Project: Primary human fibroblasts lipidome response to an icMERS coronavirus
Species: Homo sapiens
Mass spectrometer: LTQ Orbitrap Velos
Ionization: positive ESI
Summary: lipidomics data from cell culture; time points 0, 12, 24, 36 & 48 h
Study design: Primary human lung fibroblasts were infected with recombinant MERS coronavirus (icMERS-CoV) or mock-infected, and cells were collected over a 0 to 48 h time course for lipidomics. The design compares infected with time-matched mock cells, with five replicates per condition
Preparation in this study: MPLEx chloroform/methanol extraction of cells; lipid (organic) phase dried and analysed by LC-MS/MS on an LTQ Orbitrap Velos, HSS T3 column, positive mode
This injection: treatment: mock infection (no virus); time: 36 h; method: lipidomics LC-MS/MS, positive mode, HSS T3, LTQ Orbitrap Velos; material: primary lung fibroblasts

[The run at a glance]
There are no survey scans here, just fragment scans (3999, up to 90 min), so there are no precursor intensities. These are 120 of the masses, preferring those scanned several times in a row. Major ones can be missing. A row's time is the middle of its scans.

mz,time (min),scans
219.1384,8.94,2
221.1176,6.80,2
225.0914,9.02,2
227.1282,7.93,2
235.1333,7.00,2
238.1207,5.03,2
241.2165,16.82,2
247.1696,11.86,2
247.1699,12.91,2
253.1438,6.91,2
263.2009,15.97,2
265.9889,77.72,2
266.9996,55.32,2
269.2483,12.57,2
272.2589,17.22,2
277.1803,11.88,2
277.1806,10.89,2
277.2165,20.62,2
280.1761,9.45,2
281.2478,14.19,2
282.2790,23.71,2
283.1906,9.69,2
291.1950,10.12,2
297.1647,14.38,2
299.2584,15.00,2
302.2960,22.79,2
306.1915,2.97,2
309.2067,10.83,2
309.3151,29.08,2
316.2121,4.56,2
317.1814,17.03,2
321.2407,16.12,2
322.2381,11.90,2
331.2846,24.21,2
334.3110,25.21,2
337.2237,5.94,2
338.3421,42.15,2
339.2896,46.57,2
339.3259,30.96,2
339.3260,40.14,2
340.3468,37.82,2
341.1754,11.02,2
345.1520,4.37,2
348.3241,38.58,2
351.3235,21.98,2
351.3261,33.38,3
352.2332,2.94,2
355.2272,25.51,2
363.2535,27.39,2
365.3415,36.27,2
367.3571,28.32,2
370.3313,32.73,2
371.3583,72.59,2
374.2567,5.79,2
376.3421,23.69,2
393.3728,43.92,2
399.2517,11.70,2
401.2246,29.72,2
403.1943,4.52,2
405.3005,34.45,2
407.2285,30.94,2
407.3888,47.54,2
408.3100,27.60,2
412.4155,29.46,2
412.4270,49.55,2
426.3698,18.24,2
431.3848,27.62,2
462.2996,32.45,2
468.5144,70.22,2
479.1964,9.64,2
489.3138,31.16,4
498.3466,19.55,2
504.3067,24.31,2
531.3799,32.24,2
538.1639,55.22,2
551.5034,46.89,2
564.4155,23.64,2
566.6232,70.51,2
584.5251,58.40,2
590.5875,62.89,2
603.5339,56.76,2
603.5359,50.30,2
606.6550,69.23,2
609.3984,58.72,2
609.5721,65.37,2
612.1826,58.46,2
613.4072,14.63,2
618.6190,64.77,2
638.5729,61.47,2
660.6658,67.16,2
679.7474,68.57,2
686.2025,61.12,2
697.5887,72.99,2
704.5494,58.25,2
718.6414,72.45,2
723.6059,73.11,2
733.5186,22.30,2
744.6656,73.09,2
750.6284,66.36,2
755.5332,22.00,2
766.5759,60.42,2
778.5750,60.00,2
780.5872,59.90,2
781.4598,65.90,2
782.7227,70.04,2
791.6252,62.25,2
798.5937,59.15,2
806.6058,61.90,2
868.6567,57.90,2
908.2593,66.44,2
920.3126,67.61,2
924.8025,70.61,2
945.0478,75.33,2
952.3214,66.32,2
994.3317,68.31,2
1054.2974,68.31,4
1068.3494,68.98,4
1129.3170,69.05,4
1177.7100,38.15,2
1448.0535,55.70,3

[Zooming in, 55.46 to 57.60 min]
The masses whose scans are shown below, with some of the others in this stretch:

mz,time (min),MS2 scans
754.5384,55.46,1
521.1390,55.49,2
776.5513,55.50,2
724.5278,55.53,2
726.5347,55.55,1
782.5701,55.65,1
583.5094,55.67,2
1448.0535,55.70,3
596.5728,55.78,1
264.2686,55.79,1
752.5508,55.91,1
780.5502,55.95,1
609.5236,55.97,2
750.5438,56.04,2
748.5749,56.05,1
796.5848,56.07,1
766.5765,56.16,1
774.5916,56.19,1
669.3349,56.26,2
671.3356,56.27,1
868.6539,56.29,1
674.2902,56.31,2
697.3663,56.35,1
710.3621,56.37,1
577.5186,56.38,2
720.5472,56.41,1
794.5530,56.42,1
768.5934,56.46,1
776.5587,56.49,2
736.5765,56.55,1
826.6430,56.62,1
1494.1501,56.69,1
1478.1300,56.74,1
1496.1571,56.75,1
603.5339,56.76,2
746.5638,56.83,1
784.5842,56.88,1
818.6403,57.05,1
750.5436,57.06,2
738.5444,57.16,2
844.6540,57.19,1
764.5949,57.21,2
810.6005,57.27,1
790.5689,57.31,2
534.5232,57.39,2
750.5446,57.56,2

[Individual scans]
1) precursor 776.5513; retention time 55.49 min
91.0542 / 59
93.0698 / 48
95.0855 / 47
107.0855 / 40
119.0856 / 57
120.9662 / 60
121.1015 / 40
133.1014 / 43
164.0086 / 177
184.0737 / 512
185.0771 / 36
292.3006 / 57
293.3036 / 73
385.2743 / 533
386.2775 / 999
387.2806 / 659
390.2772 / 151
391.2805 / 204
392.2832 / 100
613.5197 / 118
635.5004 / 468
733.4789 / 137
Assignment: By mass alone: 119.0856 C9H11+, 91.0542 C7H7+. Formula: undetermined. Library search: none.

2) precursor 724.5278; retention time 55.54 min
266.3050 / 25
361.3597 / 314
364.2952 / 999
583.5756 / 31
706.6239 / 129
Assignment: Ion formula C41H75NO7P+; adduct and structure open. This scan alone may not settle the call.

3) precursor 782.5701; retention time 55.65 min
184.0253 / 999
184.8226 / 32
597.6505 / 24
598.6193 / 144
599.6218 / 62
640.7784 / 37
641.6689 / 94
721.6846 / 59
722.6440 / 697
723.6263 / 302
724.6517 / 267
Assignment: Ion formula C44H81NO8P+; adduct and structure open. Much of the strong signal is not assigned to this ion.

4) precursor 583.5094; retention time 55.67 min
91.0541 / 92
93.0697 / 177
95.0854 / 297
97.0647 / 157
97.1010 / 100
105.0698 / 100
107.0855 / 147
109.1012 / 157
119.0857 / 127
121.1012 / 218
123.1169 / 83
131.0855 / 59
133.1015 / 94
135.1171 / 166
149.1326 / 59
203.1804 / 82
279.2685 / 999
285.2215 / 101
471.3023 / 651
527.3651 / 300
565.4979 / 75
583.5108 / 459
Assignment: By mass alone: 149.1326 C11H17+, 135.1171 C10H15+, 133.1015 C10H13+, 131.0855 C10H11+, 123.1169 C9H15+, 121.1012 C9H13+, 119.0857 C9H11+, 109.1012 C8H13+, 107.0855 C8H11+, 105.0698 C8H9+, 97.1010 C7H13+, 95.0854 C7H11+, 93.0697 C7H9+, 91.0541 C7H7+. Formula: undetermined. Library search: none.

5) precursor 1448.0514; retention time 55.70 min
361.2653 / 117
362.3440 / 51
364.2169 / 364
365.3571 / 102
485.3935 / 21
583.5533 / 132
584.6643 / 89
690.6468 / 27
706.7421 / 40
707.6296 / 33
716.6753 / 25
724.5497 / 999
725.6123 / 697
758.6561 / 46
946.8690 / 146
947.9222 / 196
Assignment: Tentative composition C82H149N2O14P2+. Another ion of the same compound would help confirm this. Much of the strong signal is not assigned to this ion.

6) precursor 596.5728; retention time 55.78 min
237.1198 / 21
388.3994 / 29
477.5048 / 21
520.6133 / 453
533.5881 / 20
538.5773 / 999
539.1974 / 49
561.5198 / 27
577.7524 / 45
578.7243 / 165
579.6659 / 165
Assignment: Likely inorganic or metal-containing ion. (p = 0.65)

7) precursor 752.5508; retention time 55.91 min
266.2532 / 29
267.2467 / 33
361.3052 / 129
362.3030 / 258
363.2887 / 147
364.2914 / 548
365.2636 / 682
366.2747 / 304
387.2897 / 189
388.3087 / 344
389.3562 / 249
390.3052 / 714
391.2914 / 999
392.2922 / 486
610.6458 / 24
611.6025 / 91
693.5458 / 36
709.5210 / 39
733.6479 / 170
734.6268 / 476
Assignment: Tentative composition C43H77NO7P+. The selected precursor is its M+2 isotope peak.

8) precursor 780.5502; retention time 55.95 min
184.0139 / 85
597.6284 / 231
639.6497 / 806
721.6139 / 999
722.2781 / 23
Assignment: Tentative composition C42H80NNaO8P+. This scan alone may not settle the call. Much of the strong signal is not assigned to this ion.

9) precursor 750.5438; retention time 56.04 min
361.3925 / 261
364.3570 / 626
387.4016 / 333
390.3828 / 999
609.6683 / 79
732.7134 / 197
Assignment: Ion formula C43H77NO7P+; adduct and structure open. This scan alone may not settle the call.

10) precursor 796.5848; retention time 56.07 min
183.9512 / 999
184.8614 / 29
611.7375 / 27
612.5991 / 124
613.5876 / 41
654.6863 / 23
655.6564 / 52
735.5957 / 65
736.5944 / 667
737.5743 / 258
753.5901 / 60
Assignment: Tentative composition C45H83NO8P+. This scan alone may not settle the call.

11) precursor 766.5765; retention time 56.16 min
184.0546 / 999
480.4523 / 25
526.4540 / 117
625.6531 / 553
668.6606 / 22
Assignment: Tentative composition C44H81NO7P+. This scan alone may not settle the call. Much of the strong signal is not assigned to this ion.

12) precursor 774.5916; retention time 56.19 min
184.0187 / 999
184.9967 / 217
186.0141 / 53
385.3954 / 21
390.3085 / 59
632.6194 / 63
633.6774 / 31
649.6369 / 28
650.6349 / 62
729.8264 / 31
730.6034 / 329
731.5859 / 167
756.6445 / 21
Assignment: Mass differences fit HNCO to 731.5859, CO2 to 730.6034. Formula: undetermined. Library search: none.

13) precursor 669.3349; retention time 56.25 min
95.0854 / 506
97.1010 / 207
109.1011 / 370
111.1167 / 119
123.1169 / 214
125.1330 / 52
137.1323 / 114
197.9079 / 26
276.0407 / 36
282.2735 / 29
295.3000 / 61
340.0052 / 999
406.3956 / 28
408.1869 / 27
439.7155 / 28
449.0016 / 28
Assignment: By mass alone: 137.1323 C10H17+, 125.1330 C9H17+, 123.1169 C9H15+, 111.1167 C8H15+, 109.1011 C8H13+, 97.1010 C7H13+, 95.0854 C7H11+. Formula: undetermined. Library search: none.

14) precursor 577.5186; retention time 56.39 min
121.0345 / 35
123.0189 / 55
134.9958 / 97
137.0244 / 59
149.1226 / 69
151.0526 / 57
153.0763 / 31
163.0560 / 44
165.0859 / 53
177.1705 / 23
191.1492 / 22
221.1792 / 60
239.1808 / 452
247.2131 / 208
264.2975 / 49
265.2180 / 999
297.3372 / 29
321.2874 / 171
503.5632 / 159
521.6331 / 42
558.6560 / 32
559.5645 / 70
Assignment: Tentative composition C37H69O4+. This scan alone may not settle the call.

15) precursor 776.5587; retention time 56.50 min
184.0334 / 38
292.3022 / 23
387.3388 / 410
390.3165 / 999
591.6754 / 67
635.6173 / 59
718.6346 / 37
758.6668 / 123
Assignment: Ion formula C45H79NO7P+; adduct and structure open. (p = 0.98). Class: Glycerophospholipids. This scan alone may not settle the call.
Fragment ions: 390.3165: C28H40N+

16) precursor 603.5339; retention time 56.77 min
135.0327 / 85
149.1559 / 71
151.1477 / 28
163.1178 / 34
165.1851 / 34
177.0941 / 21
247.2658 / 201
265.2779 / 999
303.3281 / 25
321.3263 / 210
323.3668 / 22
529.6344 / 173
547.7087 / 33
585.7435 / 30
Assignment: Tentative composition C39H71O4+. This scan alone may not settle the call. Much of the strong signal is not assigned to this ion.

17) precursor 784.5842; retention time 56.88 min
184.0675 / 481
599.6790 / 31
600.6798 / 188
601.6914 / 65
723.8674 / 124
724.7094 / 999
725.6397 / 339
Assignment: Tentative composition C44H83NO8P+. Much of the strong signal is not assigned to this ion.

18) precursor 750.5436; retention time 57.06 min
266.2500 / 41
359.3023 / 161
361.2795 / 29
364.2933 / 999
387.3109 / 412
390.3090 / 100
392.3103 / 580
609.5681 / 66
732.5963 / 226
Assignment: Ion formula C43H77NO7P+; adduct and structure open. This scan alone may not settle the call.

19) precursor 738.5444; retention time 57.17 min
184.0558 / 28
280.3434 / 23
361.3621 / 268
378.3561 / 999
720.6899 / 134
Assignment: Ion formula C42H77NO7P+; adduct and structure open. This scan alone may not settle the call. Much of the strong signal is not assigned to this ion.

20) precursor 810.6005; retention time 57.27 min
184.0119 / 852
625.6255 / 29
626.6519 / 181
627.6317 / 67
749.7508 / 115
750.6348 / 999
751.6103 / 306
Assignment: Tentative composition C46H85NO8P+. Much of the strong signal is not assigned to this ion.

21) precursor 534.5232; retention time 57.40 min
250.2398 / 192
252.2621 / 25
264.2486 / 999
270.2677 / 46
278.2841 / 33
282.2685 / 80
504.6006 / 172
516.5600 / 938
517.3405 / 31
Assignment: Ion formula C35H68NO2+; adduct and structure open. This scan alone may not settle the call. Much of the strong signal is not assigned to this ion.

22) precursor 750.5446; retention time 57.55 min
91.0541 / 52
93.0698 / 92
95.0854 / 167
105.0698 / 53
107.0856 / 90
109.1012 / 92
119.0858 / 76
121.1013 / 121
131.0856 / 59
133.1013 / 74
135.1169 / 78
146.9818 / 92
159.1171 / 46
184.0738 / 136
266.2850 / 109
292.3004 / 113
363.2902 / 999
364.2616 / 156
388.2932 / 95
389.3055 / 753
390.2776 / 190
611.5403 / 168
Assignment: C43H77NO7P+; most likely C43H76NO7P as [M+H]+. No structure assigned. (p = 0.98). Class: Glycerophospholipids.
Fragment ions: 611.5403: C41H71O3+; 390.2776: C20H41NO4P+; 389.3055: C25H41O3+; 364.2616: C18H39NO4P+; 363.2902: C23H39O3+; 292.3004: C20H38N+; 266.2850: C18H36N+; 184.0738: C5H15NO4P+; 159.1171: C12H15+; 135.1169: C10H15+; 133.1013: C10H13+; 131.0856: C10H11+; 121.1013: C9H13+; 119.0858: C9H11+; 109.1012: C8H13+; 107.0856: C8H11+; 105.0698: C8H9+; 95.0854: C7H11+; 93.0698: C7H9+; 91.0541: C7H7+

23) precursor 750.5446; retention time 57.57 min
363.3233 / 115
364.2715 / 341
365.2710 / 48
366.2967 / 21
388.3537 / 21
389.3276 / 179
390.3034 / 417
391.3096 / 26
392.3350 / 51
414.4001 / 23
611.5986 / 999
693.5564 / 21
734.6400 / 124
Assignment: Likely the lipid PE 38:4 (C43H78NO8P, [M+H-H2O]+). (p = 0.73).
Fragment ions: 611.5986: C42H77NO+•

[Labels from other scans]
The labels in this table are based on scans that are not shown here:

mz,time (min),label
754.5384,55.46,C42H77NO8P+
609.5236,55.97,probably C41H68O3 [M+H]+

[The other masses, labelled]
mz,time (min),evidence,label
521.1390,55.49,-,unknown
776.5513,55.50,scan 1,unknown
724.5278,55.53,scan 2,probably C41H75NO7P+
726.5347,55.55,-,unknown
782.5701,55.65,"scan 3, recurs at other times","probably C44H81NO8P+ (the spectrum may be mixed) (perhaps background, or a peak's tail)"
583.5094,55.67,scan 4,unknown
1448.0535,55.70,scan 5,tentatively C82H149N2O14P2+ (the spectrum may be mixed)
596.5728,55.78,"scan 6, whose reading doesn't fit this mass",unknown
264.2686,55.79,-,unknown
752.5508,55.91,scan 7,perhaps an isotope peak of C43H77NO7P+
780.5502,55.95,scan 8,tentatively C42H80NNaO8P+ (the spectrum may be mixed)
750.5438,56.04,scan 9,probably C43H77NO7P+
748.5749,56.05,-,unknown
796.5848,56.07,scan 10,tentatively C45H83NO8P+
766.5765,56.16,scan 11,tentatively C44H81NO7P+ (the spectrum may be mixed)
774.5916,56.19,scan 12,unknown
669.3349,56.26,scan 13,unknown
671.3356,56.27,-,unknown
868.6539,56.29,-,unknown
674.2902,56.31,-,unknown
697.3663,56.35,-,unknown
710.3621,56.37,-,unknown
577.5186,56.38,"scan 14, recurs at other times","tentatively C37H69O4+ (perhaps background, or a peak's tail)"
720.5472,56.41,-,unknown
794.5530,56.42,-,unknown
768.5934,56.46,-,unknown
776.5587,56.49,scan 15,probably C45H79NO7P+
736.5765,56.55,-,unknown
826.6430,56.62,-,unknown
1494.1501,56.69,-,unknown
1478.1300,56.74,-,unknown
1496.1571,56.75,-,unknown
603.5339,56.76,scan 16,tentatively C39H71O4+ (the spectrum may be mixed)
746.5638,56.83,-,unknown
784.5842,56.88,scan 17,tentatively C44H83NO8P+ (the spectrum may be mixed)
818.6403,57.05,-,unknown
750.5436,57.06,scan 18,probably C43H77NO7P+
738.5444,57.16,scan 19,probably C42H77NO7P+ (the spectrum may be mixed)
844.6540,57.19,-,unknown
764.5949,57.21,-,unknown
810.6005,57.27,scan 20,tentatively C46H85NO8P+ (the spectrum may be mixed)
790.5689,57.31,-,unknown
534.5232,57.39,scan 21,probably C35H68NO2+ (the spectrum may be mixed)
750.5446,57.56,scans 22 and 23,"likely PE 38:4, C43H78NO8P [M+H-H2O]+"